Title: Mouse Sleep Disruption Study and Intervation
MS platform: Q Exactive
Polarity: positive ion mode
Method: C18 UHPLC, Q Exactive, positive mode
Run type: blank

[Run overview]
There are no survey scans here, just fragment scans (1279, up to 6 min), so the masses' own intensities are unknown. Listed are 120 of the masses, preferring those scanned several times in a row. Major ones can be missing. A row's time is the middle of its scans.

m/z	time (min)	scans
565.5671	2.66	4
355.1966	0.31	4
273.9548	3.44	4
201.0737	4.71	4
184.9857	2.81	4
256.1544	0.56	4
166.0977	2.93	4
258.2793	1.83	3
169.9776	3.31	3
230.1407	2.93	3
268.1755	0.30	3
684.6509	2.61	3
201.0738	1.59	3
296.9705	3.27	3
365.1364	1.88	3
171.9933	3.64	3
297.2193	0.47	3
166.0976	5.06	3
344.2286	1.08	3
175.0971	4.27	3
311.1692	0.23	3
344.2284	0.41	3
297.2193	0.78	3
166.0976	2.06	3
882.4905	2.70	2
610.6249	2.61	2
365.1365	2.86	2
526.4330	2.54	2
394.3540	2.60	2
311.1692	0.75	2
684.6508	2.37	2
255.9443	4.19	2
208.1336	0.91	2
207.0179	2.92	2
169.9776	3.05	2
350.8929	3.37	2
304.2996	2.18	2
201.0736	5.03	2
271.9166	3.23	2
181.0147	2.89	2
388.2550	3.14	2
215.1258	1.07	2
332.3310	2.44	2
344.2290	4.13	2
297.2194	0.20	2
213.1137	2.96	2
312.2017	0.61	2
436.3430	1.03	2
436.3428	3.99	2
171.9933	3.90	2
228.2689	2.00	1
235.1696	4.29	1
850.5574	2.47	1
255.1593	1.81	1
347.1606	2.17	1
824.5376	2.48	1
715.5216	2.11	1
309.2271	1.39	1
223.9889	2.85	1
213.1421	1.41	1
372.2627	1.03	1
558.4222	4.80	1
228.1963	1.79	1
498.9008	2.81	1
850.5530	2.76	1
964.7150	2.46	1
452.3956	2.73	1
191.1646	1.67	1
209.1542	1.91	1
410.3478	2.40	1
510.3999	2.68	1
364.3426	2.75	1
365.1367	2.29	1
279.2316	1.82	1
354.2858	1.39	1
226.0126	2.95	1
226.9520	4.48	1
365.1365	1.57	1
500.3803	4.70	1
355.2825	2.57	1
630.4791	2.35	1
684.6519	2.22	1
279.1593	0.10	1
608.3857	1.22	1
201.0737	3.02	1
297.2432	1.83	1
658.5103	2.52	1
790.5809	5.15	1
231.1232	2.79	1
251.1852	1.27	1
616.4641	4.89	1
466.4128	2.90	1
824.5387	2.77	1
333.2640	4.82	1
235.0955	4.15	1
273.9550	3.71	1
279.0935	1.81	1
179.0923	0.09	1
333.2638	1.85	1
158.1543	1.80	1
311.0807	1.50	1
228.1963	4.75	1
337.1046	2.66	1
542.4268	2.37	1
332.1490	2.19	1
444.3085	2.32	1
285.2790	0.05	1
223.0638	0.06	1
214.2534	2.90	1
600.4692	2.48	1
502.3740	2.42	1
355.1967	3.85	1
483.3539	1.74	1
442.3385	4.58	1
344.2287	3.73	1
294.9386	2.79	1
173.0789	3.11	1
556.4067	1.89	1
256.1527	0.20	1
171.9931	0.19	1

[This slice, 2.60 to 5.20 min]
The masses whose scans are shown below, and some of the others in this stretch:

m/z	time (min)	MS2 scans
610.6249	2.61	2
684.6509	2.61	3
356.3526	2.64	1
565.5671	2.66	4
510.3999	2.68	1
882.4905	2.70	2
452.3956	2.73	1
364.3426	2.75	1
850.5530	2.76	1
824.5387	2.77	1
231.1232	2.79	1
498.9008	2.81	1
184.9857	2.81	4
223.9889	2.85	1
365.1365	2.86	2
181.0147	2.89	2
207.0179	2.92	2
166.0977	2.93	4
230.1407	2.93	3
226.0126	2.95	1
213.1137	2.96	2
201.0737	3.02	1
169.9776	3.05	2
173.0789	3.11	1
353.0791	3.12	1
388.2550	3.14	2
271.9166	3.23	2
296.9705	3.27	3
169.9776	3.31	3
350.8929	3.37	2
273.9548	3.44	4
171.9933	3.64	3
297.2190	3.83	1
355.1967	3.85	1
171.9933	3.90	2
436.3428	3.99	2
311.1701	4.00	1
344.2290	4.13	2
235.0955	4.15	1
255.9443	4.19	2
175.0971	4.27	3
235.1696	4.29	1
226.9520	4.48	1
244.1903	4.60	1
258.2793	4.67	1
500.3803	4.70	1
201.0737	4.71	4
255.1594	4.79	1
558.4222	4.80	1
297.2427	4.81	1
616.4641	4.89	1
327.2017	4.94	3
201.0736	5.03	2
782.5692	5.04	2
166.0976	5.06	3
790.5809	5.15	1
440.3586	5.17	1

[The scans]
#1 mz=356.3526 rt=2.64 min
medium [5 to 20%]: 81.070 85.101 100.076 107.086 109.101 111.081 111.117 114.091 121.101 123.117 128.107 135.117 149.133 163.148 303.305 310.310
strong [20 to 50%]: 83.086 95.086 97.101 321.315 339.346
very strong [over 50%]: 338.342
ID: Likely formula C22H45NO2 ([M+H]+, ion C22H46NO2+). Confidence 0.89. Likely class: Fatty Acyls.
Peak assignments:
338.342 C22H44NO+
321.315 C22H41O+
310.310 C20H40NO+
303.305 C22H39+
163.148 C12H19+
149.133 C11H17+
135.117 C10H15+
128.107 C7H14NO+
123.117 C9H15+
121.101 C9H13+
114.091 C6H12NO+
111.117 C8H15+
111.081 C7H11O+
109.101 C8H13+
107.086 C8H11+
100.076 C5H10NO+
97.101 C7H13+
95.086 C7H11+
85.101 C6H13+
83.086 C6H11+
81.070 C6H9+

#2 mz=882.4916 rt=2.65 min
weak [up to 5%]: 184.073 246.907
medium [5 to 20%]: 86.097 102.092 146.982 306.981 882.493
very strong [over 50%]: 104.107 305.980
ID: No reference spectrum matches. No confident formula. Small ions: 104.107 C5H14NO+, 86.097 C5H12N+.

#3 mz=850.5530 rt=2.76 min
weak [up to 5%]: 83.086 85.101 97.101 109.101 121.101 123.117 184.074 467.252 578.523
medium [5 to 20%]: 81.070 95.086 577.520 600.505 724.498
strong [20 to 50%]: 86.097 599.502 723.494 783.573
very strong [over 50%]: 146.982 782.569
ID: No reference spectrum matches. No confident formula. Small ions: 95.086 C7H11+, 86.097 C5H12N+, 81.070 C6H9+.

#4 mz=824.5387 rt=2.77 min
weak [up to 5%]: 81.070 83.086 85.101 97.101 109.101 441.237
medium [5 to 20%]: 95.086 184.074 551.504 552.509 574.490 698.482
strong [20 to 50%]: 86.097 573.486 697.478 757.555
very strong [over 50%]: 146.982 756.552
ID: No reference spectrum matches. No confident formula. Small ions: 95.086 C7H11+, 86.097 C5H12N+.

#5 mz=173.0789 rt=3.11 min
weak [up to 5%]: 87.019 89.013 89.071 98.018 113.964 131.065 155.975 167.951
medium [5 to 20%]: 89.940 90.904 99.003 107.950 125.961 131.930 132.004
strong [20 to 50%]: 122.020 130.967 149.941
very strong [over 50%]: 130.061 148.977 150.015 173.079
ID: Best ion formula, uncertain: C6H14NaO4+. This spectrum alone may not be enough to confirm it. Much of the strong signal is not assigned to this ion.

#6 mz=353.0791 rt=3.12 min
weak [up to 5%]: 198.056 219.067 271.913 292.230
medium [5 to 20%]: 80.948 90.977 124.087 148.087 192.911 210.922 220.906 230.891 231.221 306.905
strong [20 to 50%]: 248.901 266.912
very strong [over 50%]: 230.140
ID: Ion formula C18H18KO5+; adduct and structure open. Another ion of the same compound would help confirm this. Much of the strong signal is not assigned to this ion.

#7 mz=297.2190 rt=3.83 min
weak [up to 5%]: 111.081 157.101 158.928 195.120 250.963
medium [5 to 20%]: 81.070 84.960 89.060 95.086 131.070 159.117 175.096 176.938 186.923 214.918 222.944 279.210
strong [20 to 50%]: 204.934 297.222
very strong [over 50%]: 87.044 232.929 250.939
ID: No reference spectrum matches. No confident formula. Small ions: 159.117 C12H15+, 95.086 C7H11+, 89.060 C4H9O2+, 87.044 C4H7O2+, 81.070 C6H9+.

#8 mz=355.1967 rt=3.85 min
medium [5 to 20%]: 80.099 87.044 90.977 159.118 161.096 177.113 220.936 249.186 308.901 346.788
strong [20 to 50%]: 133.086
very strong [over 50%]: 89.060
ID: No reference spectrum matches. Candidate ion formulas, none certain: C15H31O9+, score 0.53. The first would be C15H30O9 as [M+H]+. Under C15H31O9+: fragments: 177.113 C8H17O4+, 161.096 C11H13O+, 159.118 C12H15+, 133.086 C6H13O3+, 89.060 C4H9O2+, 87.044 C4H7O2+.

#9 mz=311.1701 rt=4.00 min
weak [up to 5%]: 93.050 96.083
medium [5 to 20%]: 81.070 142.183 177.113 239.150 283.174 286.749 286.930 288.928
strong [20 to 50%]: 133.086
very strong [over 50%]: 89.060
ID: Tentatively O=COCCOCCOCCOCCOCCOCCO or a related isomer (C13H26O8, [M+H]+). Confidence 0.51.
Possible structures for C13H26O8 [M+H]+ (probability):
O=COCCOCCOCCOCCOCCOCCO, p=0.40
not listed, p=0.60
Peak assignments:
283.174 C12H27O7+
239.150 C10H23O6+
177.113 C8H17O4+
133.086 C6H13O3+
89.060 C4H9O2+
81.070 C6H9+

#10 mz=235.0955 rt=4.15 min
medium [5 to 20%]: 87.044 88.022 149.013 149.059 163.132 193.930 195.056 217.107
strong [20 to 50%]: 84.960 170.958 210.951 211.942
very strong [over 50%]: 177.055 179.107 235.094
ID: Best ion formula, uncertain: C11H16NaO4+.

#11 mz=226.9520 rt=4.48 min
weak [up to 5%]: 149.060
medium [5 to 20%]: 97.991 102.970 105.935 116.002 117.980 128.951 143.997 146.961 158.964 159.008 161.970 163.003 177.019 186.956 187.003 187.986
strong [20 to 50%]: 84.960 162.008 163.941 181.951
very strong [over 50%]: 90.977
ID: Reads as salt cluster ion. Confidence 0.94.

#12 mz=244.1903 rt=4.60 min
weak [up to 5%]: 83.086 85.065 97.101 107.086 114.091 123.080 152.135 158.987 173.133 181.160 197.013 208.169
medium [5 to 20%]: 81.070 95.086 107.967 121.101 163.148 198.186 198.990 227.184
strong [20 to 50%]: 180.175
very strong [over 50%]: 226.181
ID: Likely formula C13H25NO3 ([M+H]+, ion C13H26NO3+). Confidence 0.94. Likely class: Fatty Acyls.
Possible structures for C13H25NO3 [M+H]+ (probability):
13-amino-13-oxotridecanoic acid, NC(=O)CCCCCCCCCCCC(=O)O (in silico), p=0.13
N-Undecanoylglycine, CCCCCCCCCCC(=O)NCC(=O)O, p=0.05
not listed, p=0.82
Peak assignments:
226.181 C13H24NO2+
208.169 C13H22NO+
198.186 C12H24NO+
181.160 C12H21O+
180.175 C12H22N+
173.133 C13H17+
163.148 C12H19+
121.101 C9H13+
97.101 C7H13+
95.086 C7H11+
83.086 C6H11+
81.070 C6H9+

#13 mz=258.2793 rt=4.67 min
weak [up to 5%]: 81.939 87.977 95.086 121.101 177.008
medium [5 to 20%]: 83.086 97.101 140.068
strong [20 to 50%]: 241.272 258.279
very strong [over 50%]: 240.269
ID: Likely formula C16H35NO ([M+H]+, ion C16H36NO+). Confidence 0.95.
Possible structures for C16H35NO [M+H]+ (probability):
1-aminohexadecan-2-ol, CCCCCCCCCCCCCCC(O)CN, p=0.22
CCCCCCCCCCCCC(O)CCCN (in silico), p=0.03
not listed, p=0.75
Peak assignments:
258.279 precursor
240.269 C16H34N+
97.101 C7H13+
83.086 C6H11+

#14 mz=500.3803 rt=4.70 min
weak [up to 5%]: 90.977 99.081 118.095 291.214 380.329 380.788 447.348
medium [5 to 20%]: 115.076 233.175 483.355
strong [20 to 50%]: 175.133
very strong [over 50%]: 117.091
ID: [M+NH4]+ of C24H50O9: PPG (8), CC(O)COC(C)COC(C)COC(C)COC(C)COC(C)COC(C)COC(C)CO, or an isomer much like it. Confidence 0.94. Likely class: Organooxygen compounds.
Possible structures for C24H50O9 [M+NH4]+ (probability):
PPG (8), CC(O)COC(C)COC(C)COC(C)COC(C)COC(C)COC(C)COC(C)CO, p=0.38
OCCCOCCCOCCCOCCCOCCCOCCCOCCCOCCCO, p=0.05
CC(O)COC(C)COC(C)COC(C)COCC(C)OCC(C)OCC(C)OCC(C)O, p=0.04
not listed, p=0.53
Peak assignments:
483.355 C24H51O9+
233.175 C12H25O4+
175.133 C9H19O3+
117.091 C6H13O2+
115.076 C6H11O2+

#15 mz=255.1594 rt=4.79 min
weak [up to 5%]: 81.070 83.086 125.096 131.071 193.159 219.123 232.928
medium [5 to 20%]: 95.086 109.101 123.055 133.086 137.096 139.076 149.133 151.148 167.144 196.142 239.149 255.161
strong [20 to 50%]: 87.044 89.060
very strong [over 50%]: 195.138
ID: Likely formula C14H22O4 ([M+H]+, ion C14H23O4+). Confidence 0.90.
Peak assignments:
255.161 precursor
195.138 C12H19O2+
193.159 C13H21O+
167.144 C11H19O+
151.148 C11H19+
149.133 C11H17+
139.076 C8H11O2+
137.096 C9H13O+
125.096 C8H13O+
109.101 C8H13+
95.086 C7H11+
87.044 C4H7O2+

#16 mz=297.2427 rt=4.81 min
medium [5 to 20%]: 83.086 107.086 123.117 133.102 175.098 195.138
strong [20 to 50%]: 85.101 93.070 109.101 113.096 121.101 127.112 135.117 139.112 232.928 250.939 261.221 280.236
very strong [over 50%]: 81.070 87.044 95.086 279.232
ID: Ion formula C18H33O3+; adduct and structure open. Confidence 0.90.
Peak assignments:
279.232 C18H31O2+
261.221 C18H29O+
195.138 C12H19O2+
139.112 C9H15O+
135.117 C10H15+
133.102 C10H13+
127.112 C8H15O+
123.117 C9H15+
121.101 C9H13+
113.096 C7H13O+
109.101 C8H13+
107.086 C8H11+
95.086 C7H11+
93.070 C7H9+
87.044 C4H7O2+
85.101 C6H13+
83.086 C6H11+
81.070 C6H9+

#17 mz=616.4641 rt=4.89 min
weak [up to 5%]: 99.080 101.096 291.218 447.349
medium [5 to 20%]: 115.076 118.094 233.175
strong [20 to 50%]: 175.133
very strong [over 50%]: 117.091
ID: [M+NH4]+ of C30H62O11: PPG (10), CC(O)COC(C)COC(C)COC(C)COC(C)COC(C)COC(C)COC(C)COC(C)COC(C)CO, or an isomer much like it. Confidence 0.95. Likely class: Organooxygen compounds.
Possible structures for C30H62O11 [M+NH4]+ (probability):
PPG (10), CC(O)COC(C)COC(C)COC(C)COC(C)COC(C)COC(C)COC(C)COC(C)COC(C)CO, p=0.24
CC(O)COC(C)COC(C)COC(C)COC(C)COCC(C)OCC(C)OCC(C)OCC(C)OCC(C)O, p=0.10
not listed, p=0.66
Peak assignments:
233.175 C12H25O4+
175.133 C9H19O3+
117.091 C6H13O2+
115.076 C6H11O2+

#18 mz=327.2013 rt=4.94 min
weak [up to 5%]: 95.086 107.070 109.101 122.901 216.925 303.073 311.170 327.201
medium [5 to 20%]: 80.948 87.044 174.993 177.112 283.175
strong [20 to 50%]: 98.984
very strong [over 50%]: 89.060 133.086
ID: Best structure, with high confidence: heptaethylene glycol, OCCOCCOCCOCCOCCOCCOCCO (C14H30O8, [M+H]+). Confidence 0.96. Likely class: Organooxygen compounds.
Possible structures for C14H30O8 [M+H]+ (probability):
heptaethylene glycol, OCCOCCOCCOCCOCCOCCOCCO, p=0.96
not listed, p=0.04
Peak assignments:
327.201 precursor
283.175 C12H27O7+
177.112 C8H17O4+
133.086 C6H13O3+
89.060 C4H9O2+
87.044 C4H7O2+

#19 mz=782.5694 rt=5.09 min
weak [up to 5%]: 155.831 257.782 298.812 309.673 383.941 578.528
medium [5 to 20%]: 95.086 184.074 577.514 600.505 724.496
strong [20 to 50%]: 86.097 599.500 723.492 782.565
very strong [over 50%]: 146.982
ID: Likely the lipid PC 34:1 (C42H82NO8P, [M+Na]+). Confidence 0.77.
Peak assignments:
782.565 precursor
723.492 C39H73NaO8P+
599.500 C37H68NaO4+
146.982 C2H5NaO4P+
95.086 C7H11+
86.097 C5H12N+

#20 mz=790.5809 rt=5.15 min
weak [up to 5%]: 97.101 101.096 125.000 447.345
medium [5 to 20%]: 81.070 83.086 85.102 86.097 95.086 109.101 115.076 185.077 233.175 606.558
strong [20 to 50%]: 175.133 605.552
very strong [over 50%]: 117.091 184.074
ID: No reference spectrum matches. No confident formula. Small ions: 109.101 C8H13+, 95.086 C7H11+, 86.097 C5H12N+, 85.102 C6H13+, 83.086 C6H11+, 81.070 C6H9+.

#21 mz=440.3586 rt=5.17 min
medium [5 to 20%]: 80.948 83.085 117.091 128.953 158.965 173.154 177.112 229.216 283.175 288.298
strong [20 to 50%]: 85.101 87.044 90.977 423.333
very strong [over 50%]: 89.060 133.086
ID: Likely formula C22H46O7 ([M+NH4]+, ion C22H50NO7+). Confidence 0.98. Likely class: Organooxygen compounds.
Possible structures for C22H46O7 [M+NH4]+ (probability):
CCCCCCCCCCOCCOCCOCCOCCOCCOCCO, p=0.47
CC(C)CCCCCCCOCCOCCOCCOCCOCCOCCO, p=0.04
not listed, p=0.49
Peak assignments:
423.333 C22H47O7+
283.175 C12H27O7+
229.216 C14H29O2+
177.112 C8H17O4+
173.154 C10H21O2+
133.086 C6H13O3+
117.091 C6H13O2+
89.060 C4H9O2+
87.044 C4H7O2+
85.101 C6H13+
83.085 C6H11+

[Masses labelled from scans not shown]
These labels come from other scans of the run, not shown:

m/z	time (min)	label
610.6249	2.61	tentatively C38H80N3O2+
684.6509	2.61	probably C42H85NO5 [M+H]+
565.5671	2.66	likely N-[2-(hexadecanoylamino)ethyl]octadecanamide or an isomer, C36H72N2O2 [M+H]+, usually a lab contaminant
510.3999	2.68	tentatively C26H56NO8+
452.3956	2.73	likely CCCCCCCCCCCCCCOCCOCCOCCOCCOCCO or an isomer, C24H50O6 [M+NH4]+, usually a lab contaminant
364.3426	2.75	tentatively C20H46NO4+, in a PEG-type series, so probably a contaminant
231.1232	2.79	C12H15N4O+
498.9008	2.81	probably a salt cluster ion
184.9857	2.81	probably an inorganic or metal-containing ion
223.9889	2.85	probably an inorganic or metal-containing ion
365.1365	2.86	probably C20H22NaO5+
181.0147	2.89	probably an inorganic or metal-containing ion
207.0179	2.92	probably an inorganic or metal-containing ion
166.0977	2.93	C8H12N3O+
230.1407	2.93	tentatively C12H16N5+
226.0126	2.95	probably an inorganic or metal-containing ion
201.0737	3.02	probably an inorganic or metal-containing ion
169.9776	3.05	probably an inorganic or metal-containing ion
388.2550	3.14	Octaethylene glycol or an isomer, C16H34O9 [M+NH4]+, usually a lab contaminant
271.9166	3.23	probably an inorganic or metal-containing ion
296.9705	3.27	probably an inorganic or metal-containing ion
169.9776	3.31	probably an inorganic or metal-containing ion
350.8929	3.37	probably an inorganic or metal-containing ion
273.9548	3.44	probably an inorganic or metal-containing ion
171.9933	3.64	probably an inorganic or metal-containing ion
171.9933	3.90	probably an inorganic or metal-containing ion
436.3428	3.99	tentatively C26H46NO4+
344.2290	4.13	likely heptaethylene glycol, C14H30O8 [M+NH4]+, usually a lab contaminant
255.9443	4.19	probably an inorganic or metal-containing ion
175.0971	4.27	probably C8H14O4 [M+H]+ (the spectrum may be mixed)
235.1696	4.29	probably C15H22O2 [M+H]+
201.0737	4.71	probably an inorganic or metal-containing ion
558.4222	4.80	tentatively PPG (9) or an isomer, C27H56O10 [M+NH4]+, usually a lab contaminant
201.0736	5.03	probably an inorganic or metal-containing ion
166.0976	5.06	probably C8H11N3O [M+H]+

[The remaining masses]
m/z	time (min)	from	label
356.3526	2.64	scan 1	probably C22H45NO2 [M+H]+
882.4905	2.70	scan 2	unknown
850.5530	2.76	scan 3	unknown
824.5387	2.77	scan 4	unknown
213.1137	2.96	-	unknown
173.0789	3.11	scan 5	tentatively C6H14NaO4+ (the spectrum may be mixed)
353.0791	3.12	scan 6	probably C18H18KO5+ (the spectrum may be mixed)
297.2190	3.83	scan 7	unknown
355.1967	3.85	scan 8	unknown
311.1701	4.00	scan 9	tentatively O=COCCOCCOCCOCCOCCOCCO or an isomer, C13H26O8 [M+H]+, usually a lab contaminant
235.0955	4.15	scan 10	tentatively C11H16NaO4+
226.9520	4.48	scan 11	probably a salt cluster ion
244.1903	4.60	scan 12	probably C13H25NO3 [M+H]+
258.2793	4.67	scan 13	probably C16H35NO [M+H]+
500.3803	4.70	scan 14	PPG (8) or an isomer, C24H50O9 [M+NH4]+, usually a lab contaminant
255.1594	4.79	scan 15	probably C14H22O4 [M+H]+
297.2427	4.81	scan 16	C18H33O3+
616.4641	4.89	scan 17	PPG (10) or an isomer, C30H62O11 [M+NH4]+, usually a lab contaminant
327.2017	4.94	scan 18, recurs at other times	heptaethylene glycol, C14H30O8 [M+H]+, usually a lab contaminant (perhaps background, or a peak's tail)
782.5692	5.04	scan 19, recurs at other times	likely PC 34:1, C42H82NO8P [M+Na]+ (perhaps background, or a peak's tail)
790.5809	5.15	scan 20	unknown
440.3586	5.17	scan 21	probably C22H46O7 [M+NH4]+